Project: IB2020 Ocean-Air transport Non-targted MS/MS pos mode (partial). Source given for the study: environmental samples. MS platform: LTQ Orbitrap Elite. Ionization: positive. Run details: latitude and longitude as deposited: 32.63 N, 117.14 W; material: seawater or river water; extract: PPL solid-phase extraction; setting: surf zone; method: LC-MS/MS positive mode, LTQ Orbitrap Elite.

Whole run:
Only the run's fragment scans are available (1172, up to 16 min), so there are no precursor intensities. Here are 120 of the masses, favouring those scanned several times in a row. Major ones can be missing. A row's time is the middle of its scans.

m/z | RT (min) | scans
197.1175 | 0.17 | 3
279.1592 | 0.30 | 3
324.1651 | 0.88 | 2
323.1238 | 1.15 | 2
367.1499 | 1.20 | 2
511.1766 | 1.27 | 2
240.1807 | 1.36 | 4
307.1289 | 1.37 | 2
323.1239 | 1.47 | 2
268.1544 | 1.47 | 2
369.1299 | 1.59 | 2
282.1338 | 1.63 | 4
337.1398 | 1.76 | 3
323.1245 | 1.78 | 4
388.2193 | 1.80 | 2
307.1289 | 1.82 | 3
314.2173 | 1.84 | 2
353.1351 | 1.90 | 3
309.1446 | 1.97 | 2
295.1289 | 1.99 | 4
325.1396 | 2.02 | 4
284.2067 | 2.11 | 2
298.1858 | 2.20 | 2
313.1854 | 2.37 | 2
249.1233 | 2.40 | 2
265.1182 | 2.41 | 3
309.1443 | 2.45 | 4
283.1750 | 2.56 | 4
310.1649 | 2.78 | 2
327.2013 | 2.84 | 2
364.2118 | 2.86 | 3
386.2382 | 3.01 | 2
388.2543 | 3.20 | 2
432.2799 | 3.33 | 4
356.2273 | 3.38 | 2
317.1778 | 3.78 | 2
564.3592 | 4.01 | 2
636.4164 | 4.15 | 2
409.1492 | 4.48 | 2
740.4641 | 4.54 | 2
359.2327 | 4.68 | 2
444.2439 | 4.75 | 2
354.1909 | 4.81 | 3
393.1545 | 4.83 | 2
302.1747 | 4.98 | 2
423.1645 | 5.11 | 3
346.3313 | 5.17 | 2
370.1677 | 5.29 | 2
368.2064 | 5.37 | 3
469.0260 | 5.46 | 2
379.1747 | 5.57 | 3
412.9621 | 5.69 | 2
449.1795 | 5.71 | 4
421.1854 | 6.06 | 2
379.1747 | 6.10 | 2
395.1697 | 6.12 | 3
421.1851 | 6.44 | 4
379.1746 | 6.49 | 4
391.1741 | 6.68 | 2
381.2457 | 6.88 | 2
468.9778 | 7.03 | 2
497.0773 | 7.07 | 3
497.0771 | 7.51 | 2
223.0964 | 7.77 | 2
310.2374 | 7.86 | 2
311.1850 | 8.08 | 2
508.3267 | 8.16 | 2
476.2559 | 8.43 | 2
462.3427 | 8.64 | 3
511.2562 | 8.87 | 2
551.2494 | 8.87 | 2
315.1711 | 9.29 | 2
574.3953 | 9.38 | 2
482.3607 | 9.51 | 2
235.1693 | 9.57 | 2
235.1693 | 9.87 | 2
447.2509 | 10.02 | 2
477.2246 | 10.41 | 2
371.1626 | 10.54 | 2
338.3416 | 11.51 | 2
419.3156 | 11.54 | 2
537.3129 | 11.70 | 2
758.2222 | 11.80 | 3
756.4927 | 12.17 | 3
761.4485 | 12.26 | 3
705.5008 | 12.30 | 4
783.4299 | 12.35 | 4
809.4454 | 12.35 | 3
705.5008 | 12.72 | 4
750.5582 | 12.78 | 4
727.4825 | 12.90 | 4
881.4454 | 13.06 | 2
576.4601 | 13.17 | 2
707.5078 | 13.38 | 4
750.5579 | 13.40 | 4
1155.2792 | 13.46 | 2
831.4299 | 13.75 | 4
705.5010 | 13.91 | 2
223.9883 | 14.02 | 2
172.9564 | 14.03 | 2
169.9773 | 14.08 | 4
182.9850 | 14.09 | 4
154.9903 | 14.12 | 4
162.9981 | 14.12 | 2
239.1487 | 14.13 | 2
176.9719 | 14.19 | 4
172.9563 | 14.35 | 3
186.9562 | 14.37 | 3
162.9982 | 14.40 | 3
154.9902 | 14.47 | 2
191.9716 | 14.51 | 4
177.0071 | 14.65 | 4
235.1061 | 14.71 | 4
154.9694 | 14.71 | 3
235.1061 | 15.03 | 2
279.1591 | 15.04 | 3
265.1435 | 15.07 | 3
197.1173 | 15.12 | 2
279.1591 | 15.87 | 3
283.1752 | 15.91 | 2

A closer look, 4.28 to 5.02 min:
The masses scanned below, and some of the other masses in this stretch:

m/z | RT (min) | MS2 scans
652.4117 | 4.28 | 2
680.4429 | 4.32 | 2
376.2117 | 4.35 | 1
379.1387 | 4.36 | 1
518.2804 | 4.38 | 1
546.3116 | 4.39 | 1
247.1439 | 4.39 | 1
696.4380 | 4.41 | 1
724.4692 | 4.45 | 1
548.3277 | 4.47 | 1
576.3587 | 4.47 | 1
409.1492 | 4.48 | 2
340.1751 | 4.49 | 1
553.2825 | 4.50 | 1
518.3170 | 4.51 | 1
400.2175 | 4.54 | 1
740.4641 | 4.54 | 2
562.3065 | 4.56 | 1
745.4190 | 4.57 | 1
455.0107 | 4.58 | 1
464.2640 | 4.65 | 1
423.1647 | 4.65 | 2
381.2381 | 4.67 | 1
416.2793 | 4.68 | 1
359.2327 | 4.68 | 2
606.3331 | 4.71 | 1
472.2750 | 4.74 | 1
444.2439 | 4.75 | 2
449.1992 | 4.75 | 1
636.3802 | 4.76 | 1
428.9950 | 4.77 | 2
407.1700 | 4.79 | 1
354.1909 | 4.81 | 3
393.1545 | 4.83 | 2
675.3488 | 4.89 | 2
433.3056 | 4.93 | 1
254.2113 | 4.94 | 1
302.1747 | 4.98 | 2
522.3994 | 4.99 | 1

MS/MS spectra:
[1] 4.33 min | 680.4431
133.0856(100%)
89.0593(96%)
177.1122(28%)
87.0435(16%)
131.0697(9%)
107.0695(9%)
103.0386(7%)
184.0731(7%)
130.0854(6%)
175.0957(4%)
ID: Likely formula C30H62O15 ([M+NH4]+, ion C30H66NO15+). (p = 0.87). Class: Organooxygen compounds.
Candidates for C30H62O15 [M+NH4]+, with the chance of each:
  CCOCCOCCOCCOCCOCCOCCOCCOCCOCCOCCOCCOCCOCCOCCO 0.43
  OCCOCCOCCOCCOCCOCCOCCCCOCCOCCOCCOCCOCCOCCOCCO 0.17
  none of these 0.40
Peak formulas, by exact mass:
  87.0435 = C4H7O2+
  89.0593 = C4H9O2+
  103.0386 = C4H7O3+
  107.0695 = C4H11O3+
  131.0697 = C6H11O3+
  133.0856 = C6H13O3+
  175.0957 = C8H15O4+
  177.1122 = C8H17O4+

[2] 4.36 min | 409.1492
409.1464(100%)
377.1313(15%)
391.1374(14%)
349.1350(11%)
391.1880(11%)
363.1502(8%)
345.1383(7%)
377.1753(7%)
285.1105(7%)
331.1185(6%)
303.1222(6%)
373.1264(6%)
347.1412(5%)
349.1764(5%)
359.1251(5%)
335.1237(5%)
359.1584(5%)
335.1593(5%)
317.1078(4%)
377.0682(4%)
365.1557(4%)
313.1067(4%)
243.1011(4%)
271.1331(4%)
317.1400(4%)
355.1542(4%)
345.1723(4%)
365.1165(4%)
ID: Ion formula probably C20H25O9+.

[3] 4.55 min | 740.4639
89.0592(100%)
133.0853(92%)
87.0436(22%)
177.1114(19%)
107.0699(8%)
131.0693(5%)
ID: Likely HO-PEG16-OH, OCCOCCOCCOCCOCCOCCOCCOCCOCCOCCOCCOCCOCCOCCOCCOCCO (C32H66O17, [M+NH4]+). (p = 0.84). Class: Organooxygen compounds.
Candidates for C32H66O17 [M+NH4]+, with the chance of each:
  HO-PEG16-OH, OCCOCCOCCOCCOCCOCCOCCOCCOCCOCCOCCOCCOCCOCCOCCOCCO 0.84
  none of these 0.16
Peak formulas, by exact mass:
  87.0436 = C4H7O2+
  89.0592 = C4H9O2+ (piece *CCOCCO)
  107.0699 = C4H11O3+ (piece *OCCOCCO)
  131.0693 = C6H11O3+
  133.0853 = C6H13O3+ (piece *CCOCCOCCO)
  177.1114 = C8H17O4+ (piece *CCOCCOCCOCCO)

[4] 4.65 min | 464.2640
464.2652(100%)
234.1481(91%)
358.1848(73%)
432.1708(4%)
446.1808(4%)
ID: Ranked ion formulas (unconfirmed): C25H38NO7+ 0.56. If C25H38NO7+: fragment formulas: 358.1848 C17H28NO7+, 234.1481 C14H20NO2+.

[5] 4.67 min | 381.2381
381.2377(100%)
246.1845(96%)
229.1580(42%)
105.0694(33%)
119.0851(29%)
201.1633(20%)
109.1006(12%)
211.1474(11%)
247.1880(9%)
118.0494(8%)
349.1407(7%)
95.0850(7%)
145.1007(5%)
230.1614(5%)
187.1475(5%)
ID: Ranked ion formulas (unconfirmed): C20H33N2O5+ 0.90. If C20H33N2O5+: peaks explained: 246.1845 C16H24NO+, 229.1580 C16H21O+, 201.1633 C15H21+, 187.1475 C14H19+, 145.1007 C11H13+, 119.0851 C9H11+, 118.0494 C4H8NO3+, 109.1006 C8H13+, 105.0694 C8H9+, 95.0850 C7H11+.

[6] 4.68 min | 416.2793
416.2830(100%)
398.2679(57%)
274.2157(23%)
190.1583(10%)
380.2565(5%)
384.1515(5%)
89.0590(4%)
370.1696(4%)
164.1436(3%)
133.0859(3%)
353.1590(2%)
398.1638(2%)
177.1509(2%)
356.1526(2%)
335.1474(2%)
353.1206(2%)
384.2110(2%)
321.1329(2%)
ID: Ranked ion formulas (unconfirmed): C25H38NO4+ 0.97. Top candidate: [M+H]+ of C25H37NO4. If C25H38NO4+: fragment formulas: 398.2679 C25H36NO3+, 380.2565 C25H34NO2+, 274.2157 C18H28NO+, 190.1583 C13H20N+, 164.1436 C11H18N+. Neutral losses: H2O to 398.2679.

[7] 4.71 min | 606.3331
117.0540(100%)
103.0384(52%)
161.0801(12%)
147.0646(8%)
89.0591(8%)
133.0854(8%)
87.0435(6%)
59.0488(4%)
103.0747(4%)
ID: Likely COC(=O)COCCOCCOCCOCCOCCOCCOCCOCCOCCOCCOCC(=O)O (C25H48O15, [M+NH4]+). (p = 0.71). Class: Carboxylic acids and derivatives.
Candidates for C25H48O15 [M+NH4]+, with the chance of each:
  COC(=O)COCCOCCOCCOCCOCCOCCOCCOCCOCCOCCOCC(=O)O 0.71
  none of these 0.29
Peak formulas, by exact mass:
  59.0488 = C3H7O+
  87.0435 = C4H7O2+
  89.0591 = C4H9O2+
  103.0384 = C4H7O3+
  103.0747 = C5H11O2+
  117.0540 = C5H9O3+ (piece *CCOCC(=O)OC)
  133.0854 = C6H13O3+
  147.0646 = C6H11O4+
  161.0801 = C7H13O4+ (piece *CCOCCOCC(=O)OC)

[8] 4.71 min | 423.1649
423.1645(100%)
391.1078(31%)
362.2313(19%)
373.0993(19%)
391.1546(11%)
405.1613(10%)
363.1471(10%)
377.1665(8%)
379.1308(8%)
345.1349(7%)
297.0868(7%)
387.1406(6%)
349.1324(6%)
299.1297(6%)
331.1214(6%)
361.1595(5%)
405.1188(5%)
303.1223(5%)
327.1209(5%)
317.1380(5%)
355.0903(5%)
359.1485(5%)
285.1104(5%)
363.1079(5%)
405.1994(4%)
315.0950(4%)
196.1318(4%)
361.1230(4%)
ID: The ion is C21H27O9+. This scan alone may not settle the call.

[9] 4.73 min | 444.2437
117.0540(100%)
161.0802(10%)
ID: Likely formula C18H34O11 ([M+NH4]+, ion C18H38NO11+). (p = 0.82). Class: Carboxylic acids and derivatives.
Candidates for C18H34O11 [M+NH4]+, with the chance of each:
  COC(=O)COCCOCCOCCOCCOCCOCCOCC(=O)OC 0.45
  O=C(O)CCOCCOCCOCCOCCOCCOCCOCCC(=O)O 0.16
  none of these 0.39
Peak formulas, by exact mass:
  117.0540 = C5H9O3+
  161.0802 = C7H13O4+

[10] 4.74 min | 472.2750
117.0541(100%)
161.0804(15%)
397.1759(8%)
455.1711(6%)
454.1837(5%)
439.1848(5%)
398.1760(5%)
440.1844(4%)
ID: Ion formula probably C20H42NO11+. This scan alone may not settle the call. (p = 0.69).
Candidates for C20H38O11 [M+NH4]+, with the chance of each:
  COCC(OC)C(OC1OC(COC)C(OC)C(OC)C1OC)C(OC)C(C=O)OC 0.10
  CCOC1OC(OC)C(OC)C(OC)C1OC1OC(COC)C(OC)C(OC)C1OC 0.05
  COCC(=O)C(OC1OC(COC)C(OC)C(OC)C1OC)C(OC)C(COC)OC 0.03
  Methyl cellulose, COCC1OC(OC2C(COC)OC(OC)C(OC)C2OC)C(OC)C(OC)C1OC 0.03
  none of these 0.79
Peak formulas, by exact mass:
  117.0541 = C5H9O3+
  161.0804 = C7H13O4+

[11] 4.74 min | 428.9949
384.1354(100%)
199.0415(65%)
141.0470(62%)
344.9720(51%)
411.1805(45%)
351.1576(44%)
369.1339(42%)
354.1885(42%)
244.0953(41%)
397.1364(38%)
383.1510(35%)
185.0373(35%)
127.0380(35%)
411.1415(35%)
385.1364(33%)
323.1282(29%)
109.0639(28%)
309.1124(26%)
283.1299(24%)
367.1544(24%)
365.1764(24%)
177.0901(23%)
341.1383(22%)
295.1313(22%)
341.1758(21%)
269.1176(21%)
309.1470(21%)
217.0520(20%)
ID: Unassigned.

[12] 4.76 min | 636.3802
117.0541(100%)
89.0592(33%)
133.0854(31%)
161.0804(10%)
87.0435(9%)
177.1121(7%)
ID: Likely COC(=O)COCCOCCOCCOCCOCCOCCOCCOCCOCCOCCOCCOCCO (C27H54O15, [M+NH4]+). (p = 0.74). Class: Carboxylic acids and derivatives.
Candidates for C27H54O15 [M+NH4]+, with the chance of each:
  COC(=O)COCCOCCOCCOCCOCCOCCOCCOCCOCCOCCOCCOCCO 0.74
  O=C(O)CCOCCOCCOCCOCCOCCOCCOCCOCCOCCOCCOCCOCCO 0.06
  none of these 0.20
Peak formulas, by exact mass:
  87.0435 = C4H7O2+
  89.0592 = C4H9O2+ (piece *CCOCCO)
  117.0541 = C5H9O3+
  133.0854 = C6H13O3+ (piece *CCOCCOCCO)
  161.0804 = C7H13O4+
  177.1121 = C8H17O4+ (piece *CCOCCOCCOCCO)

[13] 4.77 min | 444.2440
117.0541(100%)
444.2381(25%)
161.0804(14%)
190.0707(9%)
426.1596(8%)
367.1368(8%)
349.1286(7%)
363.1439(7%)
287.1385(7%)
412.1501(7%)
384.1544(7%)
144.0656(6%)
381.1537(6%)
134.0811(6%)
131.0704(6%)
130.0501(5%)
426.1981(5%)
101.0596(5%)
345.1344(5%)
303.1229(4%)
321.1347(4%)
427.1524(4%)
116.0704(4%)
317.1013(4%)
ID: Likely formula C18H34O11 ([M+NH4]+, ion C18H38NO11+). (p = 0.75). Class: Carboxylic acids and derivatives.
Candidates for C18H34O11 [M+NH4]+, with the chance of each:
  O=C(O)CCOCCOCCOCCOCCOCCOCCOCCC(=O)O 0.44
  COC(=O)COCCOCCOCCOCCOCCOCCOCCC(=O)O 0.07
  COCC1OC(COC)(OC2OC(CO)C(O)C(OC)C2OC)C(OC)C1OC 0.04
  COC(=O)COCCOCCOCCOCCOCCOCCOCC(=O)OC 0.04
  COCC1(OC2OC(CO)C(OC)C(OC)C2OC)OC(CO)C(OC)C1OC 0.03
  none of these 0.38
Peak formulas, by exact mass:
  101.0596 = C5H9O2+
  117.0541 = C5H9O3+
  131.0704 = C6H11O3+
  161.0804 = C7H13O4+
  190.0707 = C7H12NO5+
  444.2381 = C18H38NO11+ precursor

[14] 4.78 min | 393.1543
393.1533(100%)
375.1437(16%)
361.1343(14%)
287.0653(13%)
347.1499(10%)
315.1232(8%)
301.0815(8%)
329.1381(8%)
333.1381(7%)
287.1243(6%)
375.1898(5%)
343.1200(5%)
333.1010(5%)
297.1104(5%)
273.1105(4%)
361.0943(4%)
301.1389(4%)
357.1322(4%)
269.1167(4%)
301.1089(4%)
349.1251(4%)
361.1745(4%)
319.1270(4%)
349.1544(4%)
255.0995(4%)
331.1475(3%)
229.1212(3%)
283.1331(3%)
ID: The ion is C20H25O8+. This scan alone may not settle the call.

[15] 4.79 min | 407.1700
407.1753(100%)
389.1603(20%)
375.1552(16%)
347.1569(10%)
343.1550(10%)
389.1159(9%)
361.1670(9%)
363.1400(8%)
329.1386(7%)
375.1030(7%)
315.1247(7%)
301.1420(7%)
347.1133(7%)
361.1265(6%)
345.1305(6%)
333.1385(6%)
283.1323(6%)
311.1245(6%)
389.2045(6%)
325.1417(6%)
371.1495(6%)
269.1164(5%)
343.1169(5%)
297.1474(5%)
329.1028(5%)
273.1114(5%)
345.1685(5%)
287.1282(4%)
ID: Neutral losses: C2H6O to 361.1265.

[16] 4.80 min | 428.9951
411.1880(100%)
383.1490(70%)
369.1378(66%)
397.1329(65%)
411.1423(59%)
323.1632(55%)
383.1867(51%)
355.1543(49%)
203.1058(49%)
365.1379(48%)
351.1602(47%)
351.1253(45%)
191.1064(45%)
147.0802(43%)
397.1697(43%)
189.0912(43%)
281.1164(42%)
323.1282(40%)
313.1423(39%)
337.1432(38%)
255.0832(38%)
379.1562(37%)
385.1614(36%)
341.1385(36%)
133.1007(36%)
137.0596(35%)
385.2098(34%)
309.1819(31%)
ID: Small ions: 137.0596 C8H9O2+, 133.1007 C10H13+.

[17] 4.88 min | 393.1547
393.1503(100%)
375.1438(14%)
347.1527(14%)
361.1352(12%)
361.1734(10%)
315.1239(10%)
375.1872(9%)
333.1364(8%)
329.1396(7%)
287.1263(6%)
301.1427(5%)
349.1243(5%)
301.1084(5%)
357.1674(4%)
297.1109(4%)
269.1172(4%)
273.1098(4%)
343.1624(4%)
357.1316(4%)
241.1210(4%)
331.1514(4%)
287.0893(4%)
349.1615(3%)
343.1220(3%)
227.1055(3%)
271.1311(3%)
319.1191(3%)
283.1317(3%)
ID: Neutral losses: H2O to 375.1438, 2 H2O to 357.1316.

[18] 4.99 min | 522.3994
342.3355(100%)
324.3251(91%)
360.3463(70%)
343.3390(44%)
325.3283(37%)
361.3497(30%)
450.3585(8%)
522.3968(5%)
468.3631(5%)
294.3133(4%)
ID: A weak lead: HexSPB 21:0;O3, C27H55NO8, [M+H]+. (p = 0.71).
Peak formulas, by exact mass:
  294.3133 = C20H40N+
  324.3251 = C21H42NO+ loss of C6H14O7
  342.3355 = C21H44NO2+ loss of C6H12O6
  360.3463 = C21H46NO3+ loss of C6H10O5
  522.3968 = C27H56NO8+ precursor

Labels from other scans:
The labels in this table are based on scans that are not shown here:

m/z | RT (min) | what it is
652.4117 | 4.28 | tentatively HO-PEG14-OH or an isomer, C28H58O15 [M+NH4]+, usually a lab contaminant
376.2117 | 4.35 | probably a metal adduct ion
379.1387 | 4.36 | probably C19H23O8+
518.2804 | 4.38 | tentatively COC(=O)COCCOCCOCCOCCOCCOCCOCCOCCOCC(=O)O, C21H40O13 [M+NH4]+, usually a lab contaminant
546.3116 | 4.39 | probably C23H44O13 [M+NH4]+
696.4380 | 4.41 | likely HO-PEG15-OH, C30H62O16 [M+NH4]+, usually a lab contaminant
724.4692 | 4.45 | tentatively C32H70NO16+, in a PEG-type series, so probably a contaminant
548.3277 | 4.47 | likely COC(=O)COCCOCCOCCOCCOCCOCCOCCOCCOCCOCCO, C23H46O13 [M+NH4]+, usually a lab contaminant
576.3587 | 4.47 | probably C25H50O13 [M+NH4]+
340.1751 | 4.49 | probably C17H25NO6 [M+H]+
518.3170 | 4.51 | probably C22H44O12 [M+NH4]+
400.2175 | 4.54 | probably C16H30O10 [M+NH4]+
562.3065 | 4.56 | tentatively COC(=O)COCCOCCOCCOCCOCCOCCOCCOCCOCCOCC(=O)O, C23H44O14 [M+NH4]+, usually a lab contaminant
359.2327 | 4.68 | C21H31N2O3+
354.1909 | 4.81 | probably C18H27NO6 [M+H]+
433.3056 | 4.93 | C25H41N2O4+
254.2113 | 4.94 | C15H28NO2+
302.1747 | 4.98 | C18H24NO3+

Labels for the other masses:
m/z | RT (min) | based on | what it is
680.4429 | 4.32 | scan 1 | probably C30H62O15 [M+NH4]+, in a PEG-type series, so probably a contaminant
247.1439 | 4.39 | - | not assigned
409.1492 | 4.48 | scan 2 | tentatively C20H25O9+
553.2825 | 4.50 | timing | probably [M+Na]+ of the molecule that gives 548.3277 (likely COC(=O)COCCOCCOCCOCCOCCOCCOCCOCCOCCOCCO), usually a lab contaminant
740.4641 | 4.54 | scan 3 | likely HO-PEG16-OH, C32H66O17 [M+NH4]+, usually a lab contaminant
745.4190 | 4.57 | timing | probably [M+Na]+ of the molecule that gives 740.4641 (likely HO-PEG16-OH), usually a lab contaminant
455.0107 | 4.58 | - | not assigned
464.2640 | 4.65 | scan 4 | not assigned
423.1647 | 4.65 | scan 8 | probably C21H27O9+
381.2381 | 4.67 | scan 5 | not assigned
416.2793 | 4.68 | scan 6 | not assigned
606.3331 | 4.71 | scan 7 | likely COC(=O)COCCOCCOCCOCCOCCOCCOCCOCCOCCOCCOCC(=O)O, C25H48O15 [M+NH4]+, usually a lab contaminant
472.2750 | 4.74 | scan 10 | tentatively C20H42NO11+
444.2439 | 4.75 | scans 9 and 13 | probably C18H34O11 [M+NH4]+
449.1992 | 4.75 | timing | probably [M+Na]+ of the molecule that gives 444.2439 (C18H34O11)
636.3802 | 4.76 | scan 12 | likely COC(=O)COCCOCCOCCOCCOCCOCCOCCOCCOCCOCCOCCOCCO, C27H54O15 [M+NH4]+, usually a lab contaminant
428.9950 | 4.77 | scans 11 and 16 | not assigned
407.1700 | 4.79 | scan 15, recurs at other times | not assigned (perhaps background, or a peak's tail)
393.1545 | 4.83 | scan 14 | probably C20H25O8+
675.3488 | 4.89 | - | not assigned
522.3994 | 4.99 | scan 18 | tentatively HexSPB 21:0;O3, C27H55NO8 [M+H]+

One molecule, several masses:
- At 4.47 min, 2 masses probably come from one molecule, likely COC(=O)COCCOCCOCCOCCOCCOCCOCCOCCOCCOCCO (C23H46O13), usually a lab contaminant: 548.3277 [M+NH4]+ and 553.2825 [M+Na]+.
- At 4.54 min, 2 masses probably come from one molecule, likely HO-PEG16-OH (C32H66O17), usually a lab contaminant: 740.4641 [M+NH4]+ and 745.4190 [M+Na]+.
- At 4.75 min, 2 masses probably come from one molecule, C18H34O11: 444.2439 [M+NH4]+ and 449.1992 [M+Na]+.